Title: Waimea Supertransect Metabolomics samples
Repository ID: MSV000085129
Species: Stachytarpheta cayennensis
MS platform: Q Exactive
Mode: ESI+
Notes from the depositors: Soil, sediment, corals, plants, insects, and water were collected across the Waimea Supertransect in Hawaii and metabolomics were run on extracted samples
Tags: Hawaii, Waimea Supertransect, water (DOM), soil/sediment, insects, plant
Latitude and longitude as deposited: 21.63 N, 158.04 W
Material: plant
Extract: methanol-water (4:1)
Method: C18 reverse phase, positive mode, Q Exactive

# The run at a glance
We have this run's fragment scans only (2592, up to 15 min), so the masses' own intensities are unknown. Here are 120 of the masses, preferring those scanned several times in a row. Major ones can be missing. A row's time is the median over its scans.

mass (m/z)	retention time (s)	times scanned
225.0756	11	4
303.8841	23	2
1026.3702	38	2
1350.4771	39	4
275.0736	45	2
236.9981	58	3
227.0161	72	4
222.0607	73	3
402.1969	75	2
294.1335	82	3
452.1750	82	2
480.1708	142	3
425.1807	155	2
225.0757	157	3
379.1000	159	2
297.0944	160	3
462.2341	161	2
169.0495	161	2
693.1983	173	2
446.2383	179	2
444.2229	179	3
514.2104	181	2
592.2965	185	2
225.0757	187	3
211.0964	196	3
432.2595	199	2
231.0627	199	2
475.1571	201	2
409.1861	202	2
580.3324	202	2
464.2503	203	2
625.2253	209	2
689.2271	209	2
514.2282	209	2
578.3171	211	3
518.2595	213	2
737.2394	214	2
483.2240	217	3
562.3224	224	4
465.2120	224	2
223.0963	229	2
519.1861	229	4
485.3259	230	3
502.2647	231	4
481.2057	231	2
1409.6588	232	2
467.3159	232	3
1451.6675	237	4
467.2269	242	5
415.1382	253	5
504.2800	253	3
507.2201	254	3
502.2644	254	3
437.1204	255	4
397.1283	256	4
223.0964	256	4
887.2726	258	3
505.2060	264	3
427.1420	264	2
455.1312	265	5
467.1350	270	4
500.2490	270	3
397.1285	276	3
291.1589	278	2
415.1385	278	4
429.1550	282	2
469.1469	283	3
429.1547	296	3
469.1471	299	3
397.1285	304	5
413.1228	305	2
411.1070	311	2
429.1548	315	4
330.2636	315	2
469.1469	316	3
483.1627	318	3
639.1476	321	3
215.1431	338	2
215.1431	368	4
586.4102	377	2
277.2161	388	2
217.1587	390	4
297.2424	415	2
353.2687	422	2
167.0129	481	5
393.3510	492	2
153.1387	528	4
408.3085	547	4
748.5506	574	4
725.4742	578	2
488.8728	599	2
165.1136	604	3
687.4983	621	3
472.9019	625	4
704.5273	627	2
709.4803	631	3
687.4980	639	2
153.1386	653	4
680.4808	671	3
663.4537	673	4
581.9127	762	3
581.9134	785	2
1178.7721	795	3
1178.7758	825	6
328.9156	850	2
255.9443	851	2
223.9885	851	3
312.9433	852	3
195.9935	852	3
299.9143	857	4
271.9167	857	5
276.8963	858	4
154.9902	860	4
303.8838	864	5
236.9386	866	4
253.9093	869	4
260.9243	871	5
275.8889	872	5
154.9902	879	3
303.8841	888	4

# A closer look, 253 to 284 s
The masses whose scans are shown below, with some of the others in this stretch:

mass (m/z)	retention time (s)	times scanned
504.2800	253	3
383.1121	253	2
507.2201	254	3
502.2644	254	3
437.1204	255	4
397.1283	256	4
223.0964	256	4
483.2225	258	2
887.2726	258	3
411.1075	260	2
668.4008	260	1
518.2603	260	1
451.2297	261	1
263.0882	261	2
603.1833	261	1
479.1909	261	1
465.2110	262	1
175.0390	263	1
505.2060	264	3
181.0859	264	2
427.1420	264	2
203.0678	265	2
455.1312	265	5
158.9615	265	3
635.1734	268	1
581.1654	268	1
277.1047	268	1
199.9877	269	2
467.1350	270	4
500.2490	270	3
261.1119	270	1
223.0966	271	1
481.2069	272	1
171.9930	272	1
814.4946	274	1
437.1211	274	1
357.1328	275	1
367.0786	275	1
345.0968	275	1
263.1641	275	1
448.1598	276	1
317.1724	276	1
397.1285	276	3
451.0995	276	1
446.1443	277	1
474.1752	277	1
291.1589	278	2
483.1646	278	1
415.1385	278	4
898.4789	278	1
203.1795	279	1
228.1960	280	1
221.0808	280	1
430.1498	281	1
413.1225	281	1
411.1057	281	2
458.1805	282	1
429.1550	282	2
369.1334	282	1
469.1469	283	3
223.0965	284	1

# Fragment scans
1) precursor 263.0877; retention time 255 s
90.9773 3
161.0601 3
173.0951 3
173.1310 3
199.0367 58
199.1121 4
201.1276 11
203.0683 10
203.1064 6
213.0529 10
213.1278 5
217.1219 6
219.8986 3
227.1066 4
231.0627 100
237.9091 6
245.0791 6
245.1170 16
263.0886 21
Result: Losses from the precursor: CH4O to 231.0627.

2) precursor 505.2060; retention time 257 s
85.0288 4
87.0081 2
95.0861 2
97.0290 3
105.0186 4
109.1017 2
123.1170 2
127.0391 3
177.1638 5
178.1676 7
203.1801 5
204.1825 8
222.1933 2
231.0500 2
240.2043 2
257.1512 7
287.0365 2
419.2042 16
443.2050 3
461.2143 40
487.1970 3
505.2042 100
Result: Likely formula C24H34O10 ([M+Na]+, ion C24H34NaO10+).
Assigned peaks: 85.0288 = C4H5O2+; 87.0081 = C3H3O3+; 95.0861 = C7H11+; 97.0290 = C5H5O2+; 105.0186 = C3H5O4+; 109.1017 = C8H13+; 123.1170 = C9H15+; 127.0391 = C6H7O3+; 177.1638 = C13H21+; 203.1801 = C15H23+; 231.0500 = C9H11O7+; 257.1512 = C15H22NaO2+; 419.2042 = C21H32NaO7+; 443.2050 = C23H32NaO7+; 461.2143 = C23H34NaO8+; 505.2042 = C24H34NaO10+ precursor

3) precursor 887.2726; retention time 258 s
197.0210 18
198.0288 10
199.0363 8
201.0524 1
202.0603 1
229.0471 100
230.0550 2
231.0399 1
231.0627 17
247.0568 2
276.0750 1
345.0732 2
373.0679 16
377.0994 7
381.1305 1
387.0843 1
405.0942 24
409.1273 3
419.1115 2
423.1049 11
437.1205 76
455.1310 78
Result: Ion formula probably C44H48NaO18+.
Assigned peaks: 197.0210 = C10H6NaO3+; 198.0288 = C10H7NaO3+•; 199.0363 = C10H8NaO3+; 229.0471 = C11H10NaO4+; 231.0627 = C11H12NaO4+; 373.0679 = C20H14NaO6+; 377.0994 = C20H18NaO6+; 405.0942 = C21H18NaO7+; 423.1049 = C21H20NaO8+; 437.1205 = C22H22NaO8+; 455.1310 = C22H24NaO9+

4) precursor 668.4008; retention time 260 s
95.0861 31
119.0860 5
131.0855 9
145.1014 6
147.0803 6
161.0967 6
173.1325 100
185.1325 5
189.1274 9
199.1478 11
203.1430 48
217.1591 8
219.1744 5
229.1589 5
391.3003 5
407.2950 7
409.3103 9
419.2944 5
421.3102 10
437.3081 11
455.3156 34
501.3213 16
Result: Likely formula C35H54O11 ([M+NH4]+, ion C35H58NO11+).
Assigned peaks: 95.0861 = C7H11+; 119.0860 = C9H11+; 131.0855 = C10H11+; 145.1014 = C11H13+; 147.0803 = C10H11O+; 161.0967 = C11H13O+; 173.1325 = C13H17+; 185.1325 = C14H17+; 189.1274 = C13H17O+; 199.1478 = C15H19+; 203.1430 = C14H19O+; 217.1591 = C15H21O+; 219.1744 = C15H23O+; 229.1589 = C16H21O+; 409.3103 = C28H41O2+; 455.3156 = C29H43O4+; 501.3213 = C30H45O6+

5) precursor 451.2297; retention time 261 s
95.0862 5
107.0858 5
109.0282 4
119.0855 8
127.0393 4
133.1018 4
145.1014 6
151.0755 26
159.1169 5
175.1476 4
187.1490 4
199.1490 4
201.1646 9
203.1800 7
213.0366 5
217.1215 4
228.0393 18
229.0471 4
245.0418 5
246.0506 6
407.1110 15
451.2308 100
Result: Likely formula C22H36O8 ([M+Na]+, ion C22H36NaO8+). A better scan would help confirm this.
Assigned peaks: 95.0862 = C7H11+; 107.0858 = C8H11+; 109.0282 = C6H5O2+; 119.0855 = C9H11+; 127.0393 = C6H7O3+; 133.1018 = C10H13+; 145.1014 = C11H13+; 151.0755 = C9H11O2+; 159.1169 = C12H15+; 175.1476 = C13H19+; 187.1490 = C14H19+; 199.1490 = C15H19+; 201.1646 = C15H21+; 203.1800 = C15H23+; 213.0366 = C7H10NaO6+; 451.2308 = C22H36NaO8+ precursor

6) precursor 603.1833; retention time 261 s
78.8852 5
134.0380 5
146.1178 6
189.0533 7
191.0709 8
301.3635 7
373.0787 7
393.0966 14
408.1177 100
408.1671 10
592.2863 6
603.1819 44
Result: Likely formula C31H32O11 ([M+Na]+, ion C31H32NaO11+). A better scan would help confirm this.
Assigned peaks: 189.0533 = C9H10NaO3+; 191.0709 = C11H11O3+; 393.0966 = C22H17O7+; 408.1177 = C21H21NaO7+•; 603.1819 = C31H32NaO11+ precursor
Possible structures for C31H32O11 [M+Na]+ (probability): COc1cc(C(=O)C(CO)Oc2c(OC)cc(C3Oc4c(OC)cc(C=CC=O)cc4C3CO)cc2OC)ccc1O (in silico): 15%; none of these: 85%

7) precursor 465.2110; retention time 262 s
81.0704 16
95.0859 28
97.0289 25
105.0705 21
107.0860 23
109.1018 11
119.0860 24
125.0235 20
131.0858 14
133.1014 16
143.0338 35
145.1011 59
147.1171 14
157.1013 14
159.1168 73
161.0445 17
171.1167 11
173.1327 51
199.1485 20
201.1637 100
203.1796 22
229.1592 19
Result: Ion formula probably C24H33O9+.
Assigned peaks: 81.0704 = C6H9+; 95.0859 = C7H11+; 97.0289 = C5H5O2+; 105.0705 = C8H9+; 107.0860 = C8H11+; 109.1018 = C8H13+; 119.0860 = C9H11+; 125.0235 = C6H5O3+; 131.0858 = C10H11+; 133.1014 = C10H13+; 143.0338 = C6H7O4+; 145.1011 = C11H13+; 147.1171 = C11H15+; 157.1013 = C12H13+; 159.1168 = C12H15+; 161.0445 = C6H9O5+; 171.1167 = C13H15+; 173.1327 = C13H17+; 199.1485 = C15H19+; 201.1637 = C15H21+; 203.1796 = C15H23+; 229.1592 = C16H21O+

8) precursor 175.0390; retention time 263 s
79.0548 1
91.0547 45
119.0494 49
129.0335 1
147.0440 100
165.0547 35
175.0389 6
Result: The ion is C10H7O3+.
Assigned peaks: 91.0547 = C7H7+; 119.0494 = C8H7O+; 147.0440 = C9H7O2+; 175.0389 = C10H7O3+ precursor

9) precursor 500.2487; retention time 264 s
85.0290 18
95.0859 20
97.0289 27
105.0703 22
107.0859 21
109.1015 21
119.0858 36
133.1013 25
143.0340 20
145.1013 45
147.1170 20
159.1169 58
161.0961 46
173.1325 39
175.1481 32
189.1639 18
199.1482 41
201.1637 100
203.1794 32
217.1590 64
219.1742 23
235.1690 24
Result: Likely formula C24H34O10 ([M+NH4]+, ion C24H38NO10+). Class: Prenol lipids.
Assigned peaks: 85.0290 = C4H5O2+; 95.0859 = C7H11+; 97.0289 = C5H5O2+; 105.0703 = C8H9+; 107.0859 = C8H11+; 109.1015 = C8H13+; 119.0858 = C9H11+; 133.1013 = C10H13+; 143.0340 = C6H7O4+; 145.1013 = C11H13+; 147.1170 = C11H15+; 159.1169 = C12H15+; 161.0961 = C11H13O+; 173.1325 = C13H17+; 175.1481 = C13H19+; 189.1639 = C14H21+; 199.1482 = C15H19+; 201.1637 = C15H21+; 203.1794 = C15H23+; 217.1590 = C15H21O+; 219.1742 = C15H23O+; 235.1690 = C15H23O2+

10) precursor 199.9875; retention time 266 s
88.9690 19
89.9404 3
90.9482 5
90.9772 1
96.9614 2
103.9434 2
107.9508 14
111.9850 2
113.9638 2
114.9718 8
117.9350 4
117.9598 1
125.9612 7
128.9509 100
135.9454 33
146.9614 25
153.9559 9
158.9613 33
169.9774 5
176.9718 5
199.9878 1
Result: Likely inorganic or metal-containing ion.

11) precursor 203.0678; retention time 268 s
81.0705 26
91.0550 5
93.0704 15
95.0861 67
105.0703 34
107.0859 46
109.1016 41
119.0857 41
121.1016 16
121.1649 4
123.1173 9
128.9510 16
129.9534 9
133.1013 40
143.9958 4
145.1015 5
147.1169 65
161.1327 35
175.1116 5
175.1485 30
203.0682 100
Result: The ion is C10H12NaO3+.

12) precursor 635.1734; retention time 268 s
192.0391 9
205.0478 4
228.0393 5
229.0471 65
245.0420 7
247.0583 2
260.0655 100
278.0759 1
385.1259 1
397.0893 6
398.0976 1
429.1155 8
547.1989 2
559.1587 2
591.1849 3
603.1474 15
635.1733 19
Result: Ion formula probably C31H32NaO13+.
Assigned peaks: 229.0471 = C11H10NaO4+; 245.0420 = C11H10NaO5+; 260.0655 = C12H13NaO5+•; 397.0893 = C19H18NaO8+; 429.1155 = C20H22NaO9+; 603.1474 = C30H28NaO12+; 635.1733 = C31H32NaO13+ precursor

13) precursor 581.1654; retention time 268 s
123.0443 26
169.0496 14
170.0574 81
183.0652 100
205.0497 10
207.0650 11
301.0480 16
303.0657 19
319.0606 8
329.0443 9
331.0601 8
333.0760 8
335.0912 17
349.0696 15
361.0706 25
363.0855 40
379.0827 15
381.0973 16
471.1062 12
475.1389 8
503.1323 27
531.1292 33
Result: Likely formula C30H28O12 ([M+H]+, ion C30H29O12+).
Assigned peaks: 123.0443 = C7H7O2+; 169.0496 = C8H9O4+; 170.0574 = C8H10O4+•; 183.0652 = C9H11O4+; 205.0497 = C11H9O4+; 207.0650 = C11H11O4+; 303.0657 = C19H11O4+; 319.0606 = C19H11O5+; 331.0601 = C20H11O5+; 333.0760 = C20H13O5+; 335.0912 = C20H15O5+; 361.0706 = C21H13O6+; 379.0827 = C21H15O7+; 381.0973 = C21H17O7+; 475.1389 = C27H23O8+; 531.1292 = C29H23O10+

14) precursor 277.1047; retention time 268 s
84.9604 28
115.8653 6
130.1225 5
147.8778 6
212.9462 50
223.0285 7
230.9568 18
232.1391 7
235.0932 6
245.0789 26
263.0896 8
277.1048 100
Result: Likely formula C13H18O5 ([M+Na]+, ion C13H18NaO5+).

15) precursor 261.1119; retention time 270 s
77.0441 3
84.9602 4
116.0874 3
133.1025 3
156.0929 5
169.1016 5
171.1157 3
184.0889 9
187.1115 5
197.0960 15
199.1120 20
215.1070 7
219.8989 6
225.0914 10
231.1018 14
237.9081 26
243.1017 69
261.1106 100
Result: Losses from the precursor: H2O to 243.1017, CH2O to 231.1018, 2 H2O to 225.0914, CH2O2 + H2O to 197.0960. Low-mass fragments fit 169.1016 C13H13+.

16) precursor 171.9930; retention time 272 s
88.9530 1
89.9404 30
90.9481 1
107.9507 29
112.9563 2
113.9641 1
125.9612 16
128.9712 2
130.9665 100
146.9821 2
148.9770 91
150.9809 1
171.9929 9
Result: Likely inorganic or metal-containing ion.

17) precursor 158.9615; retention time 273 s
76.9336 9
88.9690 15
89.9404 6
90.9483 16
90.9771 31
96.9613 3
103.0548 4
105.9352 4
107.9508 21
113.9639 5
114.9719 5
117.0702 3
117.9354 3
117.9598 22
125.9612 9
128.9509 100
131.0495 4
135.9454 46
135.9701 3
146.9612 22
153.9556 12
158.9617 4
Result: Likely salt cluster ion.

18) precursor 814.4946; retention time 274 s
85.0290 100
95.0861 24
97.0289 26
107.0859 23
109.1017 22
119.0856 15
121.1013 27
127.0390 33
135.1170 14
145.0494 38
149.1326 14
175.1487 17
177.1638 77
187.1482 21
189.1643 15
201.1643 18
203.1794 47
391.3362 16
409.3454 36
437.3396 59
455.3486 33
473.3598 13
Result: Likely formula C42H68O14 ([M+NH4]+, ion C42H72NO14+). Class: Prenol lipids.
Assigned peaks: 85.0290 = C4H5O2+; 95.0861 = C7H11+; 97.0289 = C5H5O2+; 107.0859 = C8H11+; 109.1017 = C8H13+; 119.0856 = C9H11+; 121.1013 = C9H13+; 127.0390 = C6H7O3+; 135.1170 = C10H15+; 145.0494 = C6H9O4+; 149.1326 = C11H17+; 175.1487 = C13H19+; 177.1638 = C13H21+; 187.1482 = C14H19+; 189.1643 = C14H21+; 201.1643 = C15H21+; 203.1794 = C15H23+; 391.3362 = C29H43+
Possible structures for C42H68O14 [M+NH4]+ (probability): CC1(C)CCC2(C(=O)OC3OC(CO)C(OC4OC(CO)C(O)C(O)C4O)C(O)C3O)C(O)CC3(C)C(=CCC4C5(C)CCC(O)C(C)(C)C5CCC43C)C2C1: 6%; CC1(C)CCC2(C(=O)O)CCC3(C)C(=CCC4C5(C)CCC(OC6OC(CO)C(O)C(O)C6OC6OC(CO)C(O)C(O)C6O)C(C)(CO)C5CCC43C)C2C1: 5%; none of these: 89%

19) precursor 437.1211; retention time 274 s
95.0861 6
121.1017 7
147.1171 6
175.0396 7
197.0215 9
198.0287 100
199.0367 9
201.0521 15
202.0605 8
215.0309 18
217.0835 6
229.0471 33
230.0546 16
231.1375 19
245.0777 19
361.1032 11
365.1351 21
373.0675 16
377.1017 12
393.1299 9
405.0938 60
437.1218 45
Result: Likely formula C22H22O8 ([M+Na]+, ion C22H22NaO8+).
Assigned peaks: 95.0861 = C7H11+; 121.1017 = C9H13+; 147.1171 = C11H15+; 175.0396 = C10H7O3+; 197.0215 = C10H6NaO3+; 198.0287 = C10H7NaO3+•; 199.0367 = C10H8NaO3+; 201.0521 = C10H10NaO3+; 215.0309 = C10H8NaO4+; 217.0835 = C11H14NaO3+; 229.0471 = C11H10NaO4+; 230.0546 = C11H11NaO4+•; 231.1375 = C15H19O2+; 377.1017 = C22H17O6+; 405.0938 = C21H18NaO7+; 437.1218 = C22H22NaO8+ precursor

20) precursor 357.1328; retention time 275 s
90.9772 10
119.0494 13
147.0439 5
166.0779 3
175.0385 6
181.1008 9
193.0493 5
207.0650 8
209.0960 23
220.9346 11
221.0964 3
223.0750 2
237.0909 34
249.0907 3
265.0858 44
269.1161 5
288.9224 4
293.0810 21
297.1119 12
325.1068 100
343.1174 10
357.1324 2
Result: Likely formula C20H20O6 ([M+H]+, ion C20H21O6+).
Assigned peaks: 119.0494 = C8H7O+; 147.0439 = C9H7O2+; 175.0385 = C10H7O3+; 181.1008 = C14H13+; 193.0493 = C10H9O4+; 207.0650 = C11H11O4+; 209.0960 = C15H13O+; 237.0909 = C16H13O2+; 265.0858 = C17H13O3+; 293.0810 = C18H13O4+; 297.1119 = C18H17O4+; 325.1068 = C19H17O5+; 343.1174 = C19H19O6+; 357.1324 = C20H21O6+ precursor

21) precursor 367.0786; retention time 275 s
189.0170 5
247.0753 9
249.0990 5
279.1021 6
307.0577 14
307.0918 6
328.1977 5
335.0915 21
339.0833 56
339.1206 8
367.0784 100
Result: Likely formula C18H16O7 ([M+Na]+, ion C18H16NaO7+).
Assigned peaks: 189.0170 = C8H6NaO4+; 247.0753 = C17H11O2+; 307.0577 = C16H12NaO5+; 339.0833 = C17H16NaO6+; 367.0784 = C18H16NaO7+ precursor

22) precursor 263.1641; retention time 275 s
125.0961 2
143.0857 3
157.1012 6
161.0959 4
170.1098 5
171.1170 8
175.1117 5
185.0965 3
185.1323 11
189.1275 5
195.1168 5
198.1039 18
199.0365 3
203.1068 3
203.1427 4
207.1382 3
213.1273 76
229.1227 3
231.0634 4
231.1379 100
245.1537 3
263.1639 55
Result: The ion is C16H23O3+.
Assigned peaks: 157.1012 = C12H13+; 171.1170 = C13H15+; 175.1117 = C12H15O+; 185.1323 = C14H17+; 189.1275 = C13H17O+; 195.1168 = C15H15+; 198.1039 = C14H14O+•; 203.1427 = C14H19O+; 213.1273 = C15H17O+; 231.1379 = C15H19O2+; 263.1639 = C16H23O3+ precursor

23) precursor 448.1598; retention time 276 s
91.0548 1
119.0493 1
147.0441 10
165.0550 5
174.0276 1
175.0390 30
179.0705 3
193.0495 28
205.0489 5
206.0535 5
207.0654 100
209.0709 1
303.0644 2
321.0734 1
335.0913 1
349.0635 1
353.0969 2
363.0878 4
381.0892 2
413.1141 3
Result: Likely formula C22H22O9 ([M+NH4]+, ion C22H26NO9+).
Assigned peaks: 147.0441 = C9H7O2+; 165.0550 = C9H9O3+; 175.0390 = C10H7O3+; 193.0495 = C10H9O4+; 205.0489 = C11H9O4+; 207.0654 = C11H11O4+; 363.0878 = C21H15O6+
Possible structures for C22H22O9 [M+NH4]+ (probability): COc1cc(C=CC(=O)Oc2c(OC)cc(C=CC(=O)O)cc2OC)cc(OC)c1O: 21%; none of these: 79%

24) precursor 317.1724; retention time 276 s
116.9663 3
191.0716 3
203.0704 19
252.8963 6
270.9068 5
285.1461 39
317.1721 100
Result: Ion formula probably C17H26NaO4+.
Assigned peaks: 285.1461 = C16H22NaO3+; 317.1721 = C17H26NaO4+ precursor
Possible structures for C17H26O4 [M+Na]+ (probability): C=C1C(=O)OC2CC(C)C(CCC(C)(OC)OC)=CCC12: 17%; Versicorin, COC1(CCO)OC2CC(C)C=C3C=CC(C)(O)C1(C)C32: 8%; COCCC(=O)C1(C)C2C(=CC(C)CC2O)C=CC1(C)O: 6%; none of these: 69%

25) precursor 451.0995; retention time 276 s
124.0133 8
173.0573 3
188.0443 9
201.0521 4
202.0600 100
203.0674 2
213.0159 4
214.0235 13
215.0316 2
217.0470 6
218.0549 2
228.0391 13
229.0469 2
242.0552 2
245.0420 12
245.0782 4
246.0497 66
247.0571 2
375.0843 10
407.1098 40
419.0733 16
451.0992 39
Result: Likely formula C22H20O9 ([M+Na]+, ion C22H20NaO9+).
Assigned peaks: 201.0521 = C10H10NaO3+; 202.0600 = C10H11NaO3+•; 214.0235 = C10H7NaO4+•; 217.0470 = C10H10NaO4+; 228.0391 = C11H9NaO4+•; 245.0420 = C11H10NaO5+; 245.0782 = C12H14NaO4+; 246.0497 = C11H11NaO5+•; 375.0843 = C20H16NaO6+; 407.1098 = C21H20NaO7+; 419.0733 = C21H16NaO8+; 451.0992 = C22H20NaO9+ precursor

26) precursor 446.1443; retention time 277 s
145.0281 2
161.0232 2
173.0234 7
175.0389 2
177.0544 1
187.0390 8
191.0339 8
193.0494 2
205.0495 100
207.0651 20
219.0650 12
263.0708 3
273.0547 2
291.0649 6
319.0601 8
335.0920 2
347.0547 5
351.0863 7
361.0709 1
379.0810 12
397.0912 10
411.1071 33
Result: Elutes with scan 25, and together they fit one molecule, C22H20O9, as [M+Na]+ there and [M+NH4]+ here. The ion is then C22H24NO9+.
Assigned peaks: 187.0390 = C11H7O3+; 191.0339 = C10H7O4+; 205.0495 = C11H9O4+; 207.0651 = C11H11O4+; 219.0650 = C12H11O4+; 319.0601 = C19H11O5+; 347.0547 = C20H11O6+; 351.0863 = C20H15O6+; 379.0810 = C21H15O7+; 397.0912 = C21H17O8+; 411.1071 = C22H19O8+

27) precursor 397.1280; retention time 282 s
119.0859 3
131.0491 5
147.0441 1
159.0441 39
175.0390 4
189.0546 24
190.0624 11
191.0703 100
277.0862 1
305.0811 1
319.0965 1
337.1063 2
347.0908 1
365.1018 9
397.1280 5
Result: The ion is C22H21O7+.
Assigned peaks: 131.0491 = C9H7O+; 159.0441 = C10H7O2+; 175.0390 = C10H7O3+; 189.0546 = C11H9O3+; 190.0624 = C11H10O3+•; 191.0703 = C11H11O3+; 365.1018 = C21H17O6+; 397.1280 = C22H21O7+ precursor

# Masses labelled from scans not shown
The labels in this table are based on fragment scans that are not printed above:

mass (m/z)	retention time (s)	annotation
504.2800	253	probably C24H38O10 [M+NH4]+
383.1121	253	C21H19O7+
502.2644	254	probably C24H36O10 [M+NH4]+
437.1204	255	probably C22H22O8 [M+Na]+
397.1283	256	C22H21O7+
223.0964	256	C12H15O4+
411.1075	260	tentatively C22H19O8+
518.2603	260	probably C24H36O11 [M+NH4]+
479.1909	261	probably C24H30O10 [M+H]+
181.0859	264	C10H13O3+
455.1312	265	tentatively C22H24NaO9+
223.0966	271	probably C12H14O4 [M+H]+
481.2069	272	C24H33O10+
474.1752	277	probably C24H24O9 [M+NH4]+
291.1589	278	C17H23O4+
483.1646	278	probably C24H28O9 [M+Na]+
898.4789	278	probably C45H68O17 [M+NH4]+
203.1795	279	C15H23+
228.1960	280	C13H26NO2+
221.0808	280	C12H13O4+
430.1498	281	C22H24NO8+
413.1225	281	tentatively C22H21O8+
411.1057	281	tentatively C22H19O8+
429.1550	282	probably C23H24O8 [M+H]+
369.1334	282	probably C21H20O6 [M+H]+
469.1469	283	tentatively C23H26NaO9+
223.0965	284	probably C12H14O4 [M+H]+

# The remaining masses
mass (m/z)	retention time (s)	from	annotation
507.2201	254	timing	probably [M+Na]+ of the molecule that gives 502.2644 (C24H36O10)
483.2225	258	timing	probably [M+H-H2O]+ of the molecule that gives 518.2603 (C24H36O11)
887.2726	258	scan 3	tentatively C44H48NaO18+
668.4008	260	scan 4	probably C35H54O11 [M+NH4]+
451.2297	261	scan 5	probably C22H36O8 [M+Na]+
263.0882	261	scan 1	unlabelled
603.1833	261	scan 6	probably C31H32O11 [M+Na]+
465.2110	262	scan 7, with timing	probably [M+H-2H2O]+ of the molecule that gives 518.2603 (C24H36O11)
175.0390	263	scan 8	C10H7O3+
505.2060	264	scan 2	probably C24H34O10 [M+Na]+
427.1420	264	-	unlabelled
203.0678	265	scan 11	probably C10H12NaO3+
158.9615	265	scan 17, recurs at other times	probably a salt cluster ion (perhaps background, or a peak's tail)
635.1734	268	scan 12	tentatively C31H32NaO13+
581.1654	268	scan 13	probably C30H28O12 [M+H]+
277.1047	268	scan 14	probably C13H18O5 [M+Na]+
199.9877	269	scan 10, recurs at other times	probably an inorganic or metal-containing ion (perhaps background, or a peak's tail)
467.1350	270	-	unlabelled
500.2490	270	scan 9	probably C24H34O10 [M+NH4]+
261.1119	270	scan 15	unlabelled
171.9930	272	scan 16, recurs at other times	probably an inorganic or metal-containing ion (perhaps background, or a peak's tail)
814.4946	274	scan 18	probably C42H68O14 [M+NH4]+
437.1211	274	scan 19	probably C22H22O8 [M+Na]+
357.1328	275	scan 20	probably C20H20O6 [M+H]+
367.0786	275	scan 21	probably C18H16O7 [M+Na]+
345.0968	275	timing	probably [M+H]+ of the molecule that gives 367.0786 (C18H16O7)
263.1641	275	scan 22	C16H23O3+
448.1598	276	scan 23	probably C22H22O9 [M+NH4]+
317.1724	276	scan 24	tentatively C17H26NaO4+
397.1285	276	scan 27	C22H21O7+
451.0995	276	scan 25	probably C22H20O9 [M+Na]+
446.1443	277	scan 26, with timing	probably [M+NH4]+ of the molecule that gives 451.0995 (C22H20O9)
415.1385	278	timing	probably [M+H]+ of the molecule that gives 437.1211 (C22H22O8)
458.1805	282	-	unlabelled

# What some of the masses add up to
- At 254 s, 2 masses probably come from one molecule, C24H36O10: 502.2644 [M+NH4]+ and 507.2201 [M+Na]+.
- At 260 s, 3 masses probably come from one molecule, C24H36O11: 518.2603 [M+NH4]+, 483.2225 [M+H-H2O]+ and 465.2110 [M+H-2H2O]+.
- At 274 s, 2 masses probably come from one molecule, C22H22O8: 437.1211 [M+Na]+ and 415.1385 [M+H]+.
- At 275 s, 2 masses probably come from one molecule, C18H16O7: 367.0786 [M+Na]+ and 345.0968 [M+H]+.
- At 276 s, 2 masses probably come from one molecule, C22H20O9: 451.0995 [M+Na]+ and 446.1443 [M+NH4]+.